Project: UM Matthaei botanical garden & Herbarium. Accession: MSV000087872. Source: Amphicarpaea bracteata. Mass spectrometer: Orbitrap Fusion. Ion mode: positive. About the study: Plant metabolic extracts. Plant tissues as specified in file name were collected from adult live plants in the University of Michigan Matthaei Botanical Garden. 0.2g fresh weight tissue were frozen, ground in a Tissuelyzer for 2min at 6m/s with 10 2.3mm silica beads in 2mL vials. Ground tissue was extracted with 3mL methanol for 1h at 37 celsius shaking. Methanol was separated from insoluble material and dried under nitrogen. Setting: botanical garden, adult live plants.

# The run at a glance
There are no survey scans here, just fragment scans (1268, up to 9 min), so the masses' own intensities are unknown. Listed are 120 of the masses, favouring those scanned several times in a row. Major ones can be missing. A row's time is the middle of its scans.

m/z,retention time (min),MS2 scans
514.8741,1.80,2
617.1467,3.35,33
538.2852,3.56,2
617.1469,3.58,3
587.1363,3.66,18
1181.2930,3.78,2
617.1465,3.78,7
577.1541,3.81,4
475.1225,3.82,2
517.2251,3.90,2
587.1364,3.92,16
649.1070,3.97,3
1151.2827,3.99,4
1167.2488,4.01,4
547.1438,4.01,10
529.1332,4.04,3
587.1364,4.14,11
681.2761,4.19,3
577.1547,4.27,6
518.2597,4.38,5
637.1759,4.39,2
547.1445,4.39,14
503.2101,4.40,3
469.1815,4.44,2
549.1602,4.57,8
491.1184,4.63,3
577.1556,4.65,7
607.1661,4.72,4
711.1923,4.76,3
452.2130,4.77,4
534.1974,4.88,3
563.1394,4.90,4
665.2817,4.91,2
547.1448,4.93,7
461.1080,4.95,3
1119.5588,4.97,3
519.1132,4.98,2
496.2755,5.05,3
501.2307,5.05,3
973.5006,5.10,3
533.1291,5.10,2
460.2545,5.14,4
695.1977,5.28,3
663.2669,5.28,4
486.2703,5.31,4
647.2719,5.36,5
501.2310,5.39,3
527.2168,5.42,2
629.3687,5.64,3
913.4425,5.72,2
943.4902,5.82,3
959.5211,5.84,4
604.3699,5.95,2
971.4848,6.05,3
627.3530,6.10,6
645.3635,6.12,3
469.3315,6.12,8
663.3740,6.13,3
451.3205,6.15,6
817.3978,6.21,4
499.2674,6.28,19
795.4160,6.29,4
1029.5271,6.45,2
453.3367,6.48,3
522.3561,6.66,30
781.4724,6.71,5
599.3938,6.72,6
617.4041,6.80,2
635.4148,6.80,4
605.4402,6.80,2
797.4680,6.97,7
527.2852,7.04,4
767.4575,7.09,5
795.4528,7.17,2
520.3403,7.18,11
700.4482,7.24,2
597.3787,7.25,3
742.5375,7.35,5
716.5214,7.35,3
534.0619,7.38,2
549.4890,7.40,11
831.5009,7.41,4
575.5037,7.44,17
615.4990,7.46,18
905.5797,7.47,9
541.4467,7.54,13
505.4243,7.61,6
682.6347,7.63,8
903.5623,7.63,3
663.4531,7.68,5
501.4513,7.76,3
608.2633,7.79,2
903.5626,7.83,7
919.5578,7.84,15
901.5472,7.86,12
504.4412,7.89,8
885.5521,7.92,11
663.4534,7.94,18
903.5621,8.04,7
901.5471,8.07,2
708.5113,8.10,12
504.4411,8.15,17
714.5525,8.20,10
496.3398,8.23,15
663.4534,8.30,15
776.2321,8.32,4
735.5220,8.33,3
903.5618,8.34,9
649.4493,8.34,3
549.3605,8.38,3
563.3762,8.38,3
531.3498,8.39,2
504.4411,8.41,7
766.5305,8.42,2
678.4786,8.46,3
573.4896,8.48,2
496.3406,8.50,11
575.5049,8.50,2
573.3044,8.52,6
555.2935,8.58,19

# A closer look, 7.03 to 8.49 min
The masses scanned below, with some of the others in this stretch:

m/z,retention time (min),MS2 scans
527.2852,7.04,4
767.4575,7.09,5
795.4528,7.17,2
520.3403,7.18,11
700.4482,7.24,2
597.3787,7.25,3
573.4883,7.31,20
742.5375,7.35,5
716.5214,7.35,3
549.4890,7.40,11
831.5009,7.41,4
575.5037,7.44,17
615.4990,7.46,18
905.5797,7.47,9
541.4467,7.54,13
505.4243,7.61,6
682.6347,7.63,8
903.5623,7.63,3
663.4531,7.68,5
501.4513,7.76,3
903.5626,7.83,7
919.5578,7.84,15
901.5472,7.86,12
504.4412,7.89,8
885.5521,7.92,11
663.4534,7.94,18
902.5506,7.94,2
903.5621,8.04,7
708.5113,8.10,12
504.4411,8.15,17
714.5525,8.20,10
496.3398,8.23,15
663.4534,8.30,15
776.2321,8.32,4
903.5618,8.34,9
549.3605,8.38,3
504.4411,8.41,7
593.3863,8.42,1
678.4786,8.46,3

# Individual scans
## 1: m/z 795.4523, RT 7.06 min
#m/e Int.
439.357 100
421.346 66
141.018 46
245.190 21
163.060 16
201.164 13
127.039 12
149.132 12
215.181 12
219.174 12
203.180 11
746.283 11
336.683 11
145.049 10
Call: Likely formula C42H66O14 ([M+H]+, ion C42H67O14+).
Annotated peaks:
  127.039 = C6H7O3+
  141.018 = C6H5O4+
  145.049 = C6H9O4+
  149.132 = C11H17+
  163.060 = C6H11O5+
  201.164 = C15H21+
  203.180 = C15H23+
  215.181 = C16H23+
  219.174 = C15H23O+
  245.190 = C17H25O+
  421.346 = C30H45O+
  439.357 = C30H47O2+
Chance of each structure for C42H66O14 [M+H]+:
  CC1(C)CC(=O)C2(C)CCC3(C)C(=CCC4C5(C)CCC(OC6OC(C(=O)O)C(O)C(O)C6OC6OC(CO)C(O)C(O)C6O)C(C)(CO)C5CCC43C)C2C1, p=11%
  not listed, p=89%

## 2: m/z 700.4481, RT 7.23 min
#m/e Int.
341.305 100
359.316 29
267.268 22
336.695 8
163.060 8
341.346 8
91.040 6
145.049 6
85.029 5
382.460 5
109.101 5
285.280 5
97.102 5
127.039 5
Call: Best ion formula, uncertain: C33H66NO14+.
Annotated peaks:
  85.029 = C4H5O2+
  91.040 = C3H7O3+
  97.102 = C7H13+
  109.101 = C8H13+
  127.039 = C6H7O3+
  145.049 = C6H9O4+
  163.060 = C6H11O5+
  267.268 = C18H35O+
  285.280 = C18H37O2+
  341.305 = C21H41O3+
  359.316 = C21H43O4+

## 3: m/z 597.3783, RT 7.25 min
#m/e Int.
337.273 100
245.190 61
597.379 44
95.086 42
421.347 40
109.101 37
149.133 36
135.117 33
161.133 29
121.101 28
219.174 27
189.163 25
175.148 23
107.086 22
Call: The ion is C36H53O7+. This scan alone may not settle the call.
Annotated peaks:
  95.086 = C7H11+
  107.086 = C8H11+
  109.101 = C8H13+
  121.101 = C9H13+
  135.117 = C10H15+
  149.133 = C11H17+
  161.133 = C12H17+
  175.148 = C13H19+
  189.163 = C14H21+
  219.174 = C15H23O+
  245.190 = C17H25O+
  337.273 = C21H37O3+
  421.347 = C30H45O+
  597.379 = C36H53O7+ precursor

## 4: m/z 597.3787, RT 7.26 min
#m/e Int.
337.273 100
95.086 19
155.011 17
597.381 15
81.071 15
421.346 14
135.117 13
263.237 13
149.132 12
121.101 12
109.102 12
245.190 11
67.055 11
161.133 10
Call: The ion is C36H53O7+. This scan alone may not settle the call.
Annotated peaks:
  67.055 = C5H7+
  81.071 = C6H9+
  95.086 = C7H11+
  109.102 = C8H13+
  121.101 = C9H13+
  135.117 = C10H15+
  149.132 = C11H17+
  161.133 = C12H17+
  245.190 = C17H25O+
  263.237 = C18H31O+
  337.273 = C21H37O3+
  421.346 = C30H45O+
  597.381 = C36H53O7+ precursor

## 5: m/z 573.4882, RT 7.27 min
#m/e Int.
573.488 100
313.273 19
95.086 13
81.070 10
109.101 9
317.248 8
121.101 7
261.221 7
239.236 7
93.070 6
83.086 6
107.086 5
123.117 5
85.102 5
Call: Best ion formula, uncertain: C37H65O4+.
Annotated peaks:
  81.070 = C6H9+
  83.086 = C6H11+
  85.102 = C6H13+
  93.070 = C7H9+
  95.086 = C7H11+
  107.086 = C8H11+
  109.101 = C8H13+
  121.101 = C9H13+
  123.117 = C9H15+
  239.236 = C16H31O+
  261.221 = C18H29O+
  313.273 = C19H37O3+
  317.248 = C21H33O2+
  573.488 = C37H65O4+ precursor

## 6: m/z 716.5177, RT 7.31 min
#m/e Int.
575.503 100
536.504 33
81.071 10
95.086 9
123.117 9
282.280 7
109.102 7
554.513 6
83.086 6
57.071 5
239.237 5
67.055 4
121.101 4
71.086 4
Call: Likely formula C39H74NO8P ([M+H]+, ion C39H75NO8P+).
Annotated peaks:
  57.071 = C4H9+
  67.055 = C5H7+
  81.071 = C6H9+
  83.086 = C6H11+
  95.086 = C7H11+
  109.102 = C8H13+
  121.101 = C9H13+
  123.117 = C9H15+
  239.237 = C16H31O+
  282.280 = C18H36NO+
  536.504 = C34H66NO3+
  554.513 = C34H68NO4+
  575.503 = C37H67O4+

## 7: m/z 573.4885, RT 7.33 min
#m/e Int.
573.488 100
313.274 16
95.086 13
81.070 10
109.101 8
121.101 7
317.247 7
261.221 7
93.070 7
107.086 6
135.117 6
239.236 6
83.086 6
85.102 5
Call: Best ion formula, uncertain: C37H65O4+.
Annotated peaks:
  81.070 = C6H9+
  83.086 = C6H11+
  85.102 = C6H13+
  93.070 = C7H9+
  95.086 = C7H11+
  107.086 = C8H11+
  109.101 = C8H13+
  121.101 = C9H13+
  135.117 = C10H15+
  239.236 = C16H31O+
  261.221 = C18H29O+
  313.274 = C19H37O3+
  317.247 = C21H33O2+
  573.488 = C37H65O4+ precursor

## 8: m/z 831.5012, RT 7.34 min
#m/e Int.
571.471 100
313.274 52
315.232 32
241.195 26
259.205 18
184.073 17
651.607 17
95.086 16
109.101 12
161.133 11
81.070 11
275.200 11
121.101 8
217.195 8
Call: By mass alone: 161.133 C12H17+, 121.101 C9H13+, 109.101 C8H13+, 95.086 C7H11+, 81.070 C6H9+. Formula: undetermined. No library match.

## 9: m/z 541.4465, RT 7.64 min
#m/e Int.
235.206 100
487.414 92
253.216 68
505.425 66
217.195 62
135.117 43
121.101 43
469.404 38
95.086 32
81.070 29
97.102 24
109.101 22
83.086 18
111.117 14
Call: The ion is C32H61O6+.
Annotated peaks:
  81.070 = C6H9+
  83.086 = C6H11+
  95.086 = C7H11+
  97.102 = C7H13+
  109.101 = C8H13+
  111.117 = C8H15+
  121.101 = C9H13+
  135.117 = C10H15+
  217.195 = C16H25+
  235.206 = C16H27O+
  253.216 = C16H29O2+
  469.404 = C32H53O2+
  487.414 = C32H55O3+ (loss of 3 H2O)
  505.425 = C32H57O4+ (loss of 2 H2O)

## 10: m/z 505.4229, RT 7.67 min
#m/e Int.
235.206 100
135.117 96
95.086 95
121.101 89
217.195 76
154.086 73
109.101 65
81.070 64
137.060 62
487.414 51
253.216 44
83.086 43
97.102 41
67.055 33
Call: Best ion formula, uncertain: C32H57O4+.
Annotated peaks:
  67.055 = C5H7+
  81.070 = C6H9+
  83.086 = C6H11+
  95.086 = C7H11+
  97.102 = C7H13+
  109.101 = C8H13+
  121.101 = C9H13+
  135.117 = C10H15+
  137.060 = C8H9O2+
  217.195 = C16H25+
  235.206 = C16H27O+
  253.216 = C16H29O2+
  487.414 = C32H55O3+ (loss of H2O)

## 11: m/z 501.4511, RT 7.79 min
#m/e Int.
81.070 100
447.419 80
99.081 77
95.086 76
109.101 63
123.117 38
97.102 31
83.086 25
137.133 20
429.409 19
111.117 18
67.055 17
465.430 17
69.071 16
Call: Likely formula C30H60O5 ([M+H]+, ion C30H61O5+).
Annotated peaks:
  67.055 = C5H7+
  69.071 = C5H9+
  81.070 = C6H9+
  83.086 = C6H11+
  95.086 = C7H11+
  97.102 = C7H13+
  99.081 = C6H11O+
  109.101 = C8H13+
  111.117 = C8H15+
  123.117 = C9H15+
  137.133 = C10H17+
  429.409 = C30H53O+
  447.419 = C30H55O2+ (loss of 3 H2O)
  465.430 = C30H57O3+ (loss of 2 H2O)
Chance of each structure for C30H60O5 [M+H]+:
  15,28,30-trihydroxytriacontanoic acid, O=C(O)CCCCCCCCCCCCCC(O)CCCCCCCCCCCCC(O)CCO, p=6%
  2-[2,2,3,3-tetrakis(2-hydroxyethyl)cycloicosyl]ethanol, OCCC1CCCCCCCCCCCCCCCCCC(CCO)(CCO)C1(CCO)CCO, p=4%
  not listed, p=90%

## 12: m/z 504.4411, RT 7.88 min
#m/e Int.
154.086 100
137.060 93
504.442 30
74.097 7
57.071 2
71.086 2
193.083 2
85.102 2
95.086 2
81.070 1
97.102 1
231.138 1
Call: C32H57NO3, [M+H]+, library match (level 2). SMILES CCCCCCCCCCCCCCCCCCCCCCCC(=O)NCCc1ccc(O)c(O)c1 The spectrum does not place double bonds or branches.
Annotated peaks:
  57.071 = C4H9+
  71.086 = C5H11+
  81.070 = C6H9+
  95.086 = C7H11+
  137.060 = C8H9O2+
  154.086 = C8H12NO2+
  504.442 = C32H58NO3+ precursor

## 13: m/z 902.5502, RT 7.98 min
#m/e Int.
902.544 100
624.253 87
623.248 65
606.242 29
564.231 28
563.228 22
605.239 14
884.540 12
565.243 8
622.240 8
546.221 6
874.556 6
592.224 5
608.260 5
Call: Best ion formula, uncertain: C55H73N4O7+. What was isolated is the M+1 isotope of that ion.

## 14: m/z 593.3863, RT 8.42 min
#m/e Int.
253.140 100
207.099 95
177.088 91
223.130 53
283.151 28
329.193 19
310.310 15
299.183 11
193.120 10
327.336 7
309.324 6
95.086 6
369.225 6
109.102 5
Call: By mass alone: 109.102 C8H13+, 95.086 C7H11+. Formula: undetermined. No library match.

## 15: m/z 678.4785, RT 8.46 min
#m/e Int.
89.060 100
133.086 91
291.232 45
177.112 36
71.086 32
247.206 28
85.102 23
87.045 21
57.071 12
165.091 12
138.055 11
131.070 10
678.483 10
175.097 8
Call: The ion is C35H68NO11+.
Annotated peaks:
  57.071 = C4H9+
  71.086 = C5H11+
  85.102 = C6H13+
  87.045 = C4H7O2+
  89.060 = C4H9O2+
  131.070 = C6H11O3+
  133.086 = C6H13O3+
  165.091 = C10H13O2+
  175.097 = C8H15O4+
  177.112 = C8H17O4+
  247.206 = C17H27O+
  291.232 = C19H31O2+
  678.483 = C35H68NO11+ precursor

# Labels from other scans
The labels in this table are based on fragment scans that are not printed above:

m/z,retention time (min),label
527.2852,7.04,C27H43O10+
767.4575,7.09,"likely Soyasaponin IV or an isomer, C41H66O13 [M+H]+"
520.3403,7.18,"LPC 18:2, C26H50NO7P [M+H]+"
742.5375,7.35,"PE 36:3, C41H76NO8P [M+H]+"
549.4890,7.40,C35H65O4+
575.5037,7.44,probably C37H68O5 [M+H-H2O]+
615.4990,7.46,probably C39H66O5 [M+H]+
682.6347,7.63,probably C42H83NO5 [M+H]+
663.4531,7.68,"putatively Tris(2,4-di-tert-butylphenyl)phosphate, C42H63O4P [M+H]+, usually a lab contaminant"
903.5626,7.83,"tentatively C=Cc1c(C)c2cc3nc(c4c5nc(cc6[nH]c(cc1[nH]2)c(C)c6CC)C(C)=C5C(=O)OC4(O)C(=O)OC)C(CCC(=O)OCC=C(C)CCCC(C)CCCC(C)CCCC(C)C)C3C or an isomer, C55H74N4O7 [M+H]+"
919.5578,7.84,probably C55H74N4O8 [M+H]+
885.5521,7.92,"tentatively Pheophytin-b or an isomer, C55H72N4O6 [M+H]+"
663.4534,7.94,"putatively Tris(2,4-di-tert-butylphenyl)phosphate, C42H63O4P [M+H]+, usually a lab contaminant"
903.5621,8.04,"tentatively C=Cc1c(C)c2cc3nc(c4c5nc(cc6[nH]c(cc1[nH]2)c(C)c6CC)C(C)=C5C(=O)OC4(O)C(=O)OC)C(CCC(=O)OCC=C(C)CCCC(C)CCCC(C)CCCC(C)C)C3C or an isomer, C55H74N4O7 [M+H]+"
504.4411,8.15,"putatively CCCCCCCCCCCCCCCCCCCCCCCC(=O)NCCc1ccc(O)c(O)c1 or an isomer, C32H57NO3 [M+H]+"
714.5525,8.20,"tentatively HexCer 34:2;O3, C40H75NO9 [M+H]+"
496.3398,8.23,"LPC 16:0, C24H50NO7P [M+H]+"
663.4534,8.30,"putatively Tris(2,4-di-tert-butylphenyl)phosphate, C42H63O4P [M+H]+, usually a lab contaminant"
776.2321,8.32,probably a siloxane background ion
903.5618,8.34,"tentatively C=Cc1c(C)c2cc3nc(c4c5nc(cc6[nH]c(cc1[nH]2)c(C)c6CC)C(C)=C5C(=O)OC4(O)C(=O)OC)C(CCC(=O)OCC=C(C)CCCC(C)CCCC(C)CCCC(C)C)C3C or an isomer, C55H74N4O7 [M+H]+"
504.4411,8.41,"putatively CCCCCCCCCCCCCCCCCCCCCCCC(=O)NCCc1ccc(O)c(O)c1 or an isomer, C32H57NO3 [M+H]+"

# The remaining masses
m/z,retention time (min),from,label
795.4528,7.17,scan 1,probably C42H66O14 [M+H]+
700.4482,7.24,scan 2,tentatively C33H66NO14+
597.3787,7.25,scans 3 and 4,probably C36H53O7+
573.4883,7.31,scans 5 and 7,tentatively C37H65O4+
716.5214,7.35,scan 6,probably C39H74NO8P [M+H]+
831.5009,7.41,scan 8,unknown
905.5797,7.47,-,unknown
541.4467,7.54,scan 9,C32H61O6+
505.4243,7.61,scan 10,tentatively C32H57O4+
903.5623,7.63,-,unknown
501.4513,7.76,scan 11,probably C30H60O5 [M+H]+
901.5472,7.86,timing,probably [M+H-H2O]+ of the molecule that gives 919.5578 (C55H74N4O8)
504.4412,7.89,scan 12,"putatively CCCCCCCCCCCCCCCCCCCCCCCC(=O)NCCc1ccc(O)c(O)c1 or an isomer, C32H57NO3 [M+H]+"
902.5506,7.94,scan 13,perhaps an isotope peak of C55H73N4O7+
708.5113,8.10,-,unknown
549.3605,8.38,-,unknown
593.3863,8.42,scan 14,unknown
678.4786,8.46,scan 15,C35H68NO11+

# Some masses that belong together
- At 7.84 min, 2 masses probably come from one molecule, C55H74N4O8: 919.5578 [M+H]+ and 901.5472 [M+H-H2O]+.